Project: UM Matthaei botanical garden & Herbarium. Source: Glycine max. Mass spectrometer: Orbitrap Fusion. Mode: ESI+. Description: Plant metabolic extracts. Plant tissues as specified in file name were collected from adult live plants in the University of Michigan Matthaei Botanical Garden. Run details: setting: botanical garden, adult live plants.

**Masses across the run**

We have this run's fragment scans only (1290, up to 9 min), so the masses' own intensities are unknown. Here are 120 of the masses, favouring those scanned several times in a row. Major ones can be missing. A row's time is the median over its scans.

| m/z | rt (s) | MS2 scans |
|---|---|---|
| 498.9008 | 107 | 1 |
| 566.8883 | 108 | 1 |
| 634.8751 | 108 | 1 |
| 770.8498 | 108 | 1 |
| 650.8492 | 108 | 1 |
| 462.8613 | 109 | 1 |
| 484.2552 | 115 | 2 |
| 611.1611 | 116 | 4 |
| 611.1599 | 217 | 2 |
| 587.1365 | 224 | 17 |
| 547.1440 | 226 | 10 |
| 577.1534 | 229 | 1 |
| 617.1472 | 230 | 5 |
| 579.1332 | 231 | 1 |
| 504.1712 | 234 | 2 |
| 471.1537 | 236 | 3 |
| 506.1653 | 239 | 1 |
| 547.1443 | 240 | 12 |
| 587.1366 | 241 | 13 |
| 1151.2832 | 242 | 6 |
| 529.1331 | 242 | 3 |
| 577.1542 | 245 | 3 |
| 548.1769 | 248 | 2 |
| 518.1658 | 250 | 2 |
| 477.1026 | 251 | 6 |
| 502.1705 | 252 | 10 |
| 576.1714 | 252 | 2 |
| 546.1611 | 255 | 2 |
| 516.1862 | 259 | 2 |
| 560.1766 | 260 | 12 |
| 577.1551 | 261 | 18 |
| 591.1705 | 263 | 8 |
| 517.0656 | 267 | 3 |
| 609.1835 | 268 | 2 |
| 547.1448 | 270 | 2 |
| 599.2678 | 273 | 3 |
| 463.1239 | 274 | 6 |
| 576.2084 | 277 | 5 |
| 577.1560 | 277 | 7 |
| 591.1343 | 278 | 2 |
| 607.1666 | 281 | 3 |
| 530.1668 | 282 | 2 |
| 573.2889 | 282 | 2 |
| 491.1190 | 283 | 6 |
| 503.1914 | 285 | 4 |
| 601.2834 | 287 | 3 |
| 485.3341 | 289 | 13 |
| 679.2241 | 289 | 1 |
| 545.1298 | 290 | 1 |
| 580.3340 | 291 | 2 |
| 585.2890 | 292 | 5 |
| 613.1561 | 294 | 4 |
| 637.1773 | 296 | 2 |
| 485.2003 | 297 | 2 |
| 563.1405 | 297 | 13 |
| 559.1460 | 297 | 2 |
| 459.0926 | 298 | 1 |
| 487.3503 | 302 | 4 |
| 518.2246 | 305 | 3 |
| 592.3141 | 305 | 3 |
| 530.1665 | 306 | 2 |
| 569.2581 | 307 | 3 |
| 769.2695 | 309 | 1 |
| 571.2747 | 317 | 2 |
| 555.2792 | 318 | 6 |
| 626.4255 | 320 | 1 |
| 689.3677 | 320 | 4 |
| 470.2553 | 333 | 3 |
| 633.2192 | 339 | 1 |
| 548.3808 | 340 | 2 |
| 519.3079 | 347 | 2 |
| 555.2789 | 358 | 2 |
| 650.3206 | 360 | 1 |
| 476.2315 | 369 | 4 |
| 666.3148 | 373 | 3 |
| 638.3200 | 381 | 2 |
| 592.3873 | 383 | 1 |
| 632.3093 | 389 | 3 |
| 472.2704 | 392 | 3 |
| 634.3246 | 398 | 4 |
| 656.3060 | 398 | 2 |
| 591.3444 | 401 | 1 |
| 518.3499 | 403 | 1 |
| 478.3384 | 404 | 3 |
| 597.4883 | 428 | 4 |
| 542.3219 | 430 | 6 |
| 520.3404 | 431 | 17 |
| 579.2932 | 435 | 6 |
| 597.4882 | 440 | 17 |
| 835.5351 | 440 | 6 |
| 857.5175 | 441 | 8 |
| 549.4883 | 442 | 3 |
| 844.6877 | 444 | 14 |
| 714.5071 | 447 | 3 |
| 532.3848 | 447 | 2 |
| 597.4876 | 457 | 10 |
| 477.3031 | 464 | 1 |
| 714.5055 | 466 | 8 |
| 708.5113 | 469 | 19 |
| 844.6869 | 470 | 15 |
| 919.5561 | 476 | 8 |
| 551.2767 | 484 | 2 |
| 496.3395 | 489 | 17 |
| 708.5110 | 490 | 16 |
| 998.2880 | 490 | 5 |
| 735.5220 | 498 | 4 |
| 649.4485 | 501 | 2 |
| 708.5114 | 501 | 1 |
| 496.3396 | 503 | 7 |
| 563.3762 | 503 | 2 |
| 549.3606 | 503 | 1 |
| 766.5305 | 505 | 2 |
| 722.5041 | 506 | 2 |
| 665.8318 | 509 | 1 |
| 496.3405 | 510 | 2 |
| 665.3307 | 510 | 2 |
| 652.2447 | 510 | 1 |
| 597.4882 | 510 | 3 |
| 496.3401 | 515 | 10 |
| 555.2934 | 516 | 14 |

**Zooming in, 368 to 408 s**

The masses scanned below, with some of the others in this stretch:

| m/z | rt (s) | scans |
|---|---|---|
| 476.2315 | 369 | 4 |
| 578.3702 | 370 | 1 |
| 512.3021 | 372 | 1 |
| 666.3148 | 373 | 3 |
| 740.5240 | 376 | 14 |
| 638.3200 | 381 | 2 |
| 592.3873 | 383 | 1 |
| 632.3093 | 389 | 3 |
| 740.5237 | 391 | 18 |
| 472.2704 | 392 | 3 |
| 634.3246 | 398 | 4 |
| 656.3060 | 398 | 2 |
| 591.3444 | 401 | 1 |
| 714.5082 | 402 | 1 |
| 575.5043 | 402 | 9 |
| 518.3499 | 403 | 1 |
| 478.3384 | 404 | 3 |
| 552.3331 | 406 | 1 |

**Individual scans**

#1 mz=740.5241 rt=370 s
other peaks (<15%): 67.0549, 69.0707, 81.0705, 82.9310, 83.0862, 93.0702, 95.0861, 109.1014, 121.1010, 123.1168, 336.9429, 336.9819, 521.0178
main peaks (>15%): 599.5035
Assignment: Fragment formulas: 599.5035 C39H67O4+, 95.0861 C7H11+, 81.0705 C6H9+. Fragments are those of a phosphatidylethanolamine. Mass fits PE 36:4, C41H74NO8P, as [M+H]+. Sum composition; the individual chains are not resolved.

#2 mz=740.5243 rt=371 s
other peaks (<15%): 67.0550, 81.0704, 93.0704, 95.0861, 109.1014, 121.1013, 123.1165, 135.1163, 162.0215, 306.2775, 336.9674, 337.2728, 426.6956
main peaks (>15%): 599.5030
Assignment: Fragments: 599.5030 C39H67O4+, 95.0861 C7H11+, 81.0704 C6H9+. phosphatidylethanolamine; PE 36:4; C41H74NO8P; [M+H]+.

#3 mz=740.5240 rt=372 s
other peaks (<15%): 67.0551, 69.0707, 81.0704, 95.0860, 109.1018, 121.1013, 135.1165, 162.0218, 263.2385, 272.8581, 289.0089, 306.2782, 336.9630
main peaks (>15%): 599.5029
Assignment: Peaks explained: 599.5029 C39H67O4+, 263.2385 C18H31O+, 121.1013 C9H13+, 95.0860 C7H11+, 81.0704 C6H9+, 69.0707 C5H9+. Level 3: PE 36:4 | C41H74NO8P | [M+H]+.

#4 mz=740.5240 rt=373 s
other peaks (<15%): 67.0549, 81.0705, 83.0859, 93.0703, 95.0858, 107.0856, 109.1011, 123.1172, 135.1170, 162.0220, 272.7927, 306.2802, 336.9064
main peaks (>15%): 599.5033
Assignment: Assigned ions: 599.5033 C39H67O4+, 95.0858 C7H11+, 83.0859 C6H11+, 81.0705 C6H9+. [M+H]+ of PE 36:4, C41H74NO8P (rule-based lipid annotation).

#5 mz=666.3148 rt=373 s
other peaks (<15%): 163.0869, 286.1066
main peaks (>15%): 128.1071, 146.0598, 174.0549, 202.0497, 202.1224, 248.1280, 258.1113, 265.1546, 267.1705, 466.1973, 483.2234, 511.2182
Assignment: Small ions: 128.1071 C7H14NO+.

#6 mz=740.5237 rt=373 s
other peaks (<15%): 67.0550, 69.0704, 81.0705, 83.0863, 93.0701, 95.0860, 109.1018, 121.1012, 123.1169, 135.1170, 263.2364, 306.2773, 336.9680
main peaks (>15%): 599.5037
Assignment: Peaks explained: 599.5037 C39H67O4+, 95.0860 C7H11+, 81.0705 C6H9+. Lipid: PE 36:4 (C41H74NO8P, [M+H]+). Only the total of carbons and double bonds is known.

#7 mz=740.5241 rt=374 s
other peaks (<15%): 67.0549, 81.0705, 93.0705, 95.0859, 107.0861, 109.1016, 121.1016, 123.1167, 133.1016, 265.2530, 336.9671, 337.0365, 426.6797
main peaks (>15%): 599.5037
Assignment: Peaks explained: 599.5037 C39H67O4+, 95.0859 C7H11+, 81.0705 C6H9+, 67.0549 C5H7+. Lipid: PE 36:4 (C41H74NO8P, [M+H]+).

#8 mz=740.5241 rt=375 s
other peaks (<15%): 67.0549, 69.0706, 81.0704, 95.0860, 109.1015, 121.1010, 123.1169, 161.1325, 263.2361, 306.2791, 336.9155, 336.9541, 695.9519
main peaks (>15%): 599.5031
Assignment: Assigned product ions: 599.5031 C39H67O4+, 121.1010 C9H13+, 109.1015 C8H13+, 95.0860 C7H11+, 81.0704 C6H9+, 67.0549 C5H7+. phosphatidylethanolamine; PE 36:4; C41H74NO8P; [M+H]+.

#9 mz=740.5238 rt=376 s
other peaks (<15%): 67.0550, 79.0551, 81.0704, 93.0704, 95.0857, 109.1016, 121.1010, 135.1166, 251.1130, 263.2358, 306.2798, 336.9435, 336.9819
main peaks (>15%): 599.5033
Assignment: Fragments: 599.5033 C39H67O4+, 95.0857 C7H11+, 81.0704 C6H9+. PE 36:4, C41H74NO8P, [M+H]+; phosphatidylethanolamine by its class-specific fragments.

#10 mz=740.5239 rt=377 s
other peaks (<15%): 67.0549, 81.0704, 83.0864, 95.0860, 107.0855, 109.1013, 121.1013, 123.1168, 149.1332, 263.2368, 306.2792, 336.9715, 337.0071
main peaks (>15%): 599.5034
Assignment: Assigned ions: 599.5034 C39H67O4+, 306.2792 C20H36NO+, 95.0860 C7H11+, 81.0704 C6H9+. Level 3: PE 36:4 | C41H74NO8P | [M+H]+.

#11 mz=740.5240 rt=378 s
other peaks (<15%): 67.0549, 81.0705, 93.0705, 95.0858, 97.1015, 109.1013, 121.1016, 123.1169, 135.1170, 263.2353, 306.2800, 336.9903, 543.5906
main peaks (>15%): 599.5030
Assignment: Peaks explained: 599.5030 C39H67O4+, 306.2800 C20H36NO+, 95.0858 C7H11+, 93.0705 C7H9+, 81.0705 C6H9+, 67.0549 C5H7+. Lipid: PE 36:4 (C41H74NO8P, [M+H]+). Sum composition; the individual chains are not resolved.

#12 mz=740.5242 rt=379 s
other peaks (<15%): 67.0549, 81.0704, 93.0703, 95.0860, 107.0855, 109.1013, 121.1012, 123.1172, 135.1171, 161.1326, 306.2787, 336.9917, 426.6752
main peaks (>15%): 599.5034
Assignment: Peaks explained: 599.5034 C39H67O4+, 95.0860 C7H11+, 81.0704 C6H9+. PE 36:4, C41H74NO8P, [M+H]+; phosphatidylethanolamine by its class-specific fragments.

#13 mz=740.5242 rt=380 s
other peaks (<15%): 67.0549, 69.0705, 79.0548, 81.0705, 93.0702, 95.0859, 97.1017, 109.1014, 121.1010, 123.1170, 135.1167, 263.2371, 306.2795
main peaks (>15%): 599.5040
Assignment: Fragment formulas: 599.5040 C39H67O4+, 123.1170 C9H15+, 121.1010 C9H13+, 95.0859 C7H11+, 81.0705 C6H9+, 67.0549 C5H7+. phosphatidylethanolamine; PE 36:4; C41H74NO8P; [M+H]+.

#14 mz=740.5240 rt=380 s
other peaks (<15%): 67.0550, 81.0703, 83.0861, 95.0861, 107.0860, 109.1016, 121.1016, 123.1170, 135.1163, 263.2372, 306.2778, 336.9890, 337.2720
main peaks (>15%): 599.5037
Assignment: Assigned ions: 599.5037 C39H67O4+, 121.1016 C9H13+, 109.1016 C8H13+, 95.0861 C7H11+, 81.0703 C6H9+, 67.0550 C5H7+. Level 3: PE 36:4 | C41H74NO8P | [M+H]+. Sum composition; the individual chains are not resolved.

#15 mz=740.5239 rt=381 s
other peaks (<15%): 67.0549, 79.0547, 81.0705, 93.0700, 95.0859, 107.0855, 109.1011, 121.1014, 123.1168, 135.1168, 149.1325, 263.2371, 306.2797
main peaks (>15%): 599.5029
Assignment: Peaks explained: 599.5029 C39H67O4+, 121.1014 C9H13+, 95.0859 C7H11+, 81.0705 C6H9+. PE 36:4, C41H74NO8P, [M+H]+; phosphatidylethanolamine by its class-specific fragments.

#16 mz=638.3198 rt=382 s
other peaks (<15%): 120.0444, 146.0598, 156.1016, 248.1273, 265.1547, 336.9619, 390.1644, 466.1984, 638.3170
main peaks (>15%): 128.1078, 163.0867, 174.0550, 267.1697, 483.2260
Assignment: Small ions: 128.1078 C7H14NO+.

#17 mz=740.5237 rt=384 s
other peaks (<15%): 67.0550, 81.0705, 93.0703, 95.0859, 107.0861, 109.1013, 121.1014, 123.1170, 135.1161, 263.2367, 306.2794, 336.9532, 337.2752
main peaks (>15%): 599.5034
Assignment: Assigned product ions: 599.5034 C39H67O4+, 95.0859 C7H11+, 81.0705 C6H9+, 67.0550 C5H7+. Lipid: PE 36:4 (C41H74NO8P, [M+H]+).

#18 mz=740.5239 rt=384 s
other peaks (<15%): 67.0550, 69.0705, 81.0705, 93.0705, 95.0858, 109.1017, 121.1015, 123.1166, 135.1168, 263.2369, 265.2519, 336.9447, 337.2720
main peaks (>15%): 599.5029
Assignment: Assigned ions: 599.5029 C39H67O4+, 81.0705 C6H9+. phosphatidylethanolamine; PE 36:4; C41H74NO8P; [M+H]+.

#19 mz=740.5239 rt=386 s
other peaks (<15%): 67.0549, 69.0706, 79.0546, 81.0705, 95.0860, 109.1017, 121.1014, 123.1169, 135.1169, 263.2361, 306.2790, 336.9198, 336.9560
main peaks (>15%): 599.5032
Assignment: Assigned product ions: 599.5032 C39H67O4+, 95.0860 C7H11+, 81.0705 C6H9+. Lipid: PE 36:4 (C41H74NO8P, [M+H]+).

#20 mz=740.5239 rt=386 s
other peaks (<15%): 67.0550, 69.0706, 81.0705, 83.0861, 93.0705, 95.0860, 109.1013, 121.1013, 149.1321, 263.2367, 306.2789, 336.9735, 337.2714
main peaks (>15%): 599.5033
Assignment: Peaks explained: 599.5033 C39H67O4+, 81.0705 C6H9+. Lipid: PE 36:4 (C41H74NO8P, [M+H]+).

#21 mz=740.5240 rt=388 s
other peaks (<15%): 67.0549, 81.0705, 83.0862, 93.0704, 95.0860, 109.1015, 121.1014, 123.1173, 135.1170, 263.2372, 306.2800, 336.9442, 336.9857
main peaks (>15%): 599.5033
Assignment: Fragments: 599.5033 C39H67O4+, 95.0860 C7H11+, 81.0705 C6H9+. PE 36:4, C41H74NO8P, [M+H]+; phosphatidylethanolamine by its class-specific fragments.

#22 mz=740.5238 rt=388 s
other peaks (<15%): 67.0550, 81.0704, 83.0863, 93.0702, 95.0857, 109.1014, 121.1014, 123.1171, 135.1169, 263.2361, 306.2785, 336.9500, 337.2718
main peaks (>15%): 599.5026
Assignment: Peaks explained: 599.5026 C39H67O4+, 95.0857 C7H11+, 81.0704 C6H9+. PE 36:4, C41H74NO8P, [M+H]+; phosphatidylethanolamine by its class-specific fragments.

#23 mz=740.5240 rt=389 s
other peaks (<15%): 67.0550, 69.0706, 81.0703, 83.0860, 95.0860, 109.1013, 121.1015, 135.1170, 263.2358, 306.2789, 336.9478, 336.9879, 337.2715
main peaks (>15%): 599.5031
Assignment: Fragments: 599.5031 C39H67O4+, 121.1015 C9H13+, 109.1013 C8H13+, 95.0860 C7H11+, 81.0703 C6H9+, 67.0550 C5H7+. phosphatidylethanolamine; PE 36:4; C41H74NO8P; [M+H]+.

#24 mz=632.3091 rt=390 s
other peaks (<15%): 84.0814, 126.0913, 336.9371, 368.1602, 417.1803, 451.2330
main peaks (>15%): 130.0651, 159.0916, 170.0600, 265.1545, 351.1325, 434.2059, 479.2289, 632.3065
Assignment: Assigned ions: 159.0916 C10H11N2+, 130.0651 C9H8N+. Best ion formula, uncertain: C34H42N5O7+.

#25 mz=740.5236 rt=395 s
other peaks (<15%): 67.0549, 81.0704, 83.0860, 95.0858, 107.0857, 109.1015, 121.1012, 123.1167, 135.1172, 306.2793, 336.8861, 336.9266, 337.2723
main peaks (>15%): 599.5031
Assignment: Fragment formulas: 599.5031 C39H67O4+, 81.0704 C6H9+. Lipid: PE 36:4 (C41H74NO8P, [M+H]+).

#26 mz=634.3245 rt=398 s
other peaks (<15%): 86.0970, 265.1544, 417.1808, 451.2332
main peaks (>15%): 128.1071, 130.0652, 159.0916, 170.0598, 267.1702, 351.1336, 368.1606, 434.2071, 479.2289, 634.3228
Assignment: Fragments: 479.2289 C26H31N4O5+, 351.1336 C20H19N2O4+, 267.1702 C14H23N2O3+, 159.0916 C10H11N2+, 130.0652 C9H8N+, 128.1071 C7H14NO+. Likely formula C34H43N5O7 ([M+H]+, ion C34H44N5O7+). Class: Carboxylic acids and derivatives.

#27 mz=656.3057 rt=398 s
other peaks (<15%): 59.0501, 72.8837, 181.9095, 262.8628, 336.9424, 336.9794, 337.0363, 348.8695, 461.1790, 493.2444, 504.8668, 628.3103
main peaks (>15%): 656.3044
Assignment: Comes out with scan 26, and together they fit one molecule, C34H43N5O7, as [M+H]+ there and [M+Na]+ here. The ion is then C34H43N5NaO7+.

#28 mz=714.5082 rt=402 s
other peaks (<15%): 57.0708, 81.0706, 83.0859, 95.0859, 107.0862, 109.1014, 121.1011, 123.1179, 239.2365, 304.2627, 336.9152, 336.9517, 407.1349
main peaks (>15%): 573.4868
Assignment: Peaks explained: 573.4868 C37H65O4+, 95.0859 C7H11+. Fragments are those of a phosphatidylethanolamine. Mass fits PE 34:3, C39H72NO8P, as [M+H]+.

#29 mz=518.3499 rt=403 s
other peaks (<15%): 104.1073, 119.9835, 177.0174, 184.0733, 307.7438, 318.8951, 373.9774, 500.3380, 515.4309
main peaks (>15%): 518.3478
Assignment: Losses from the precursor: H2O to 500.3380. Small ions: 104.1073 C5H14NO+. Often a marker: 104.1073 (choline); isomers are possible. Candidate ion formulas, none certain: C30H48NO6+ 0.60.

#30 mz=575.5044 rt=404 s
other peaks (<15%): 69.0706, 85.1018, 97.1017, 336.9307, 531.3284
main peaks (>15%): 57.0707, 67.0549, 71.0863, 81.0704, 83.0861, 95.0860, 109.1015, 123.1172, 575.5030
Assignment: Fragments: 95.0860 C7H11+, 81.0704 C6H9+. Likely formula C37H68O5 ([M+H-H2O]+, ion C37H67O4+). Class: Glycerolipids.

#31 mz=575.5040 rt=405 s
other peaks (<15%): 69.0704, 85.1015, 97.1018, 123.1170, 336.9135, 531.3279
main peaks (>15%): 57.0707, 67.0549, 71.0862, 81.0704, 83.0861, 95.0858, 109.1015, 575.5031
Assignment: Likely formula C37H68O5 ([M+H-H2O]+, ion C37H67O4+).

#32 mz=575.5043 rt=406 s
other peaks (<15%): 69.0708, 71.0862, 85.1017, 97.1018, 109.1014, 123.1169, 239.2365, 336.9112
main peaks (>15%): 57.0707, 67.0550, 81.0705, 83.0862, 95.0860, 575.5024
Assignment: Fragments: 95.0860 C7H11+, 81.0705 C6H9+, 57.0707 C4H9+. Likely formula C37H68O5 ([M+H-H2O]+, ion C37H67O4+). Class: Glycerolipids.

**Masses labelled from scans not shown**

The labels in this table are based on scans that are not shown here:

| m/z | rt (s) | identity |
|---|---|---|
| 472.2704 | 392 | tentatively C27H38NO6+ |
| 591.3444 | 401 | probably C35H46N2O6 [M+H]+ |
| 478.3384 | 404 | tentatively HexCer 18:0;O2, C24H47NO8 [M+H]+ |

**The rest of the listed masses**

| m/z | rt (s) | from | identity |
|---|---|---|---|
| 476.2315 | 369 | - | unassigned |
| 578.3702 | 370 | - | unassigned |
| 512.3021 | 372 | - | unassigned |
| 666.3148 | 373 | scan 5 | unassigned |
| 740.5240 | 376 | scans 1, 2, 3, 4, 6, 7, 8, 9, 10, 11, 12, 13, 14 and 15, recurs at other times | PE 36:4, C41H74NO8P [M+H]+ (perhaps background, or a peak's tail) |
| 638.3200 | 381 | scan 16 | unassigned |
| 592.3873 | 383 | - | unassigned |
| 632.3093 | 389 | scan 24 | tentatively C34H42N5O7+ |
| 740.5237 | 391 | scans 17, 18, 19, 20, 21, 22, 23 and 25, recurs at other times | PE 36:4, C41H74NO8P [M+H]+ (perhaps background, or a peak's tail) |
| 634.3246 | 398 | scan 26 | probably C34H43N5O7 [M+H]+ |
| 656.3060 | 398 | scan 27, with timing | probably [M+Na]+ of the molecule that gives 634.3246 (C34H43N5O7) |
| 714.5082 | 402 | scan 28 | PE 34:3, C39H72NO8P [M+H]+ |
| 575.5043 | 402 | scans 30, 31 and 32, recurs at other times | probably C37H68O5 [M+H-H2O]+ (perhaps background, or a peak's tail) |
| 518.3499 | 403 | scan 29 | unassigned |
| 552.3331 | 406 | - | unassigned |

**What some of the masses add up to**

- At 398 s, 2 masses probably come from one molecule, C34H43N5O7: 634.3246 [M+H]+ and 656.3060 [M+Na]+.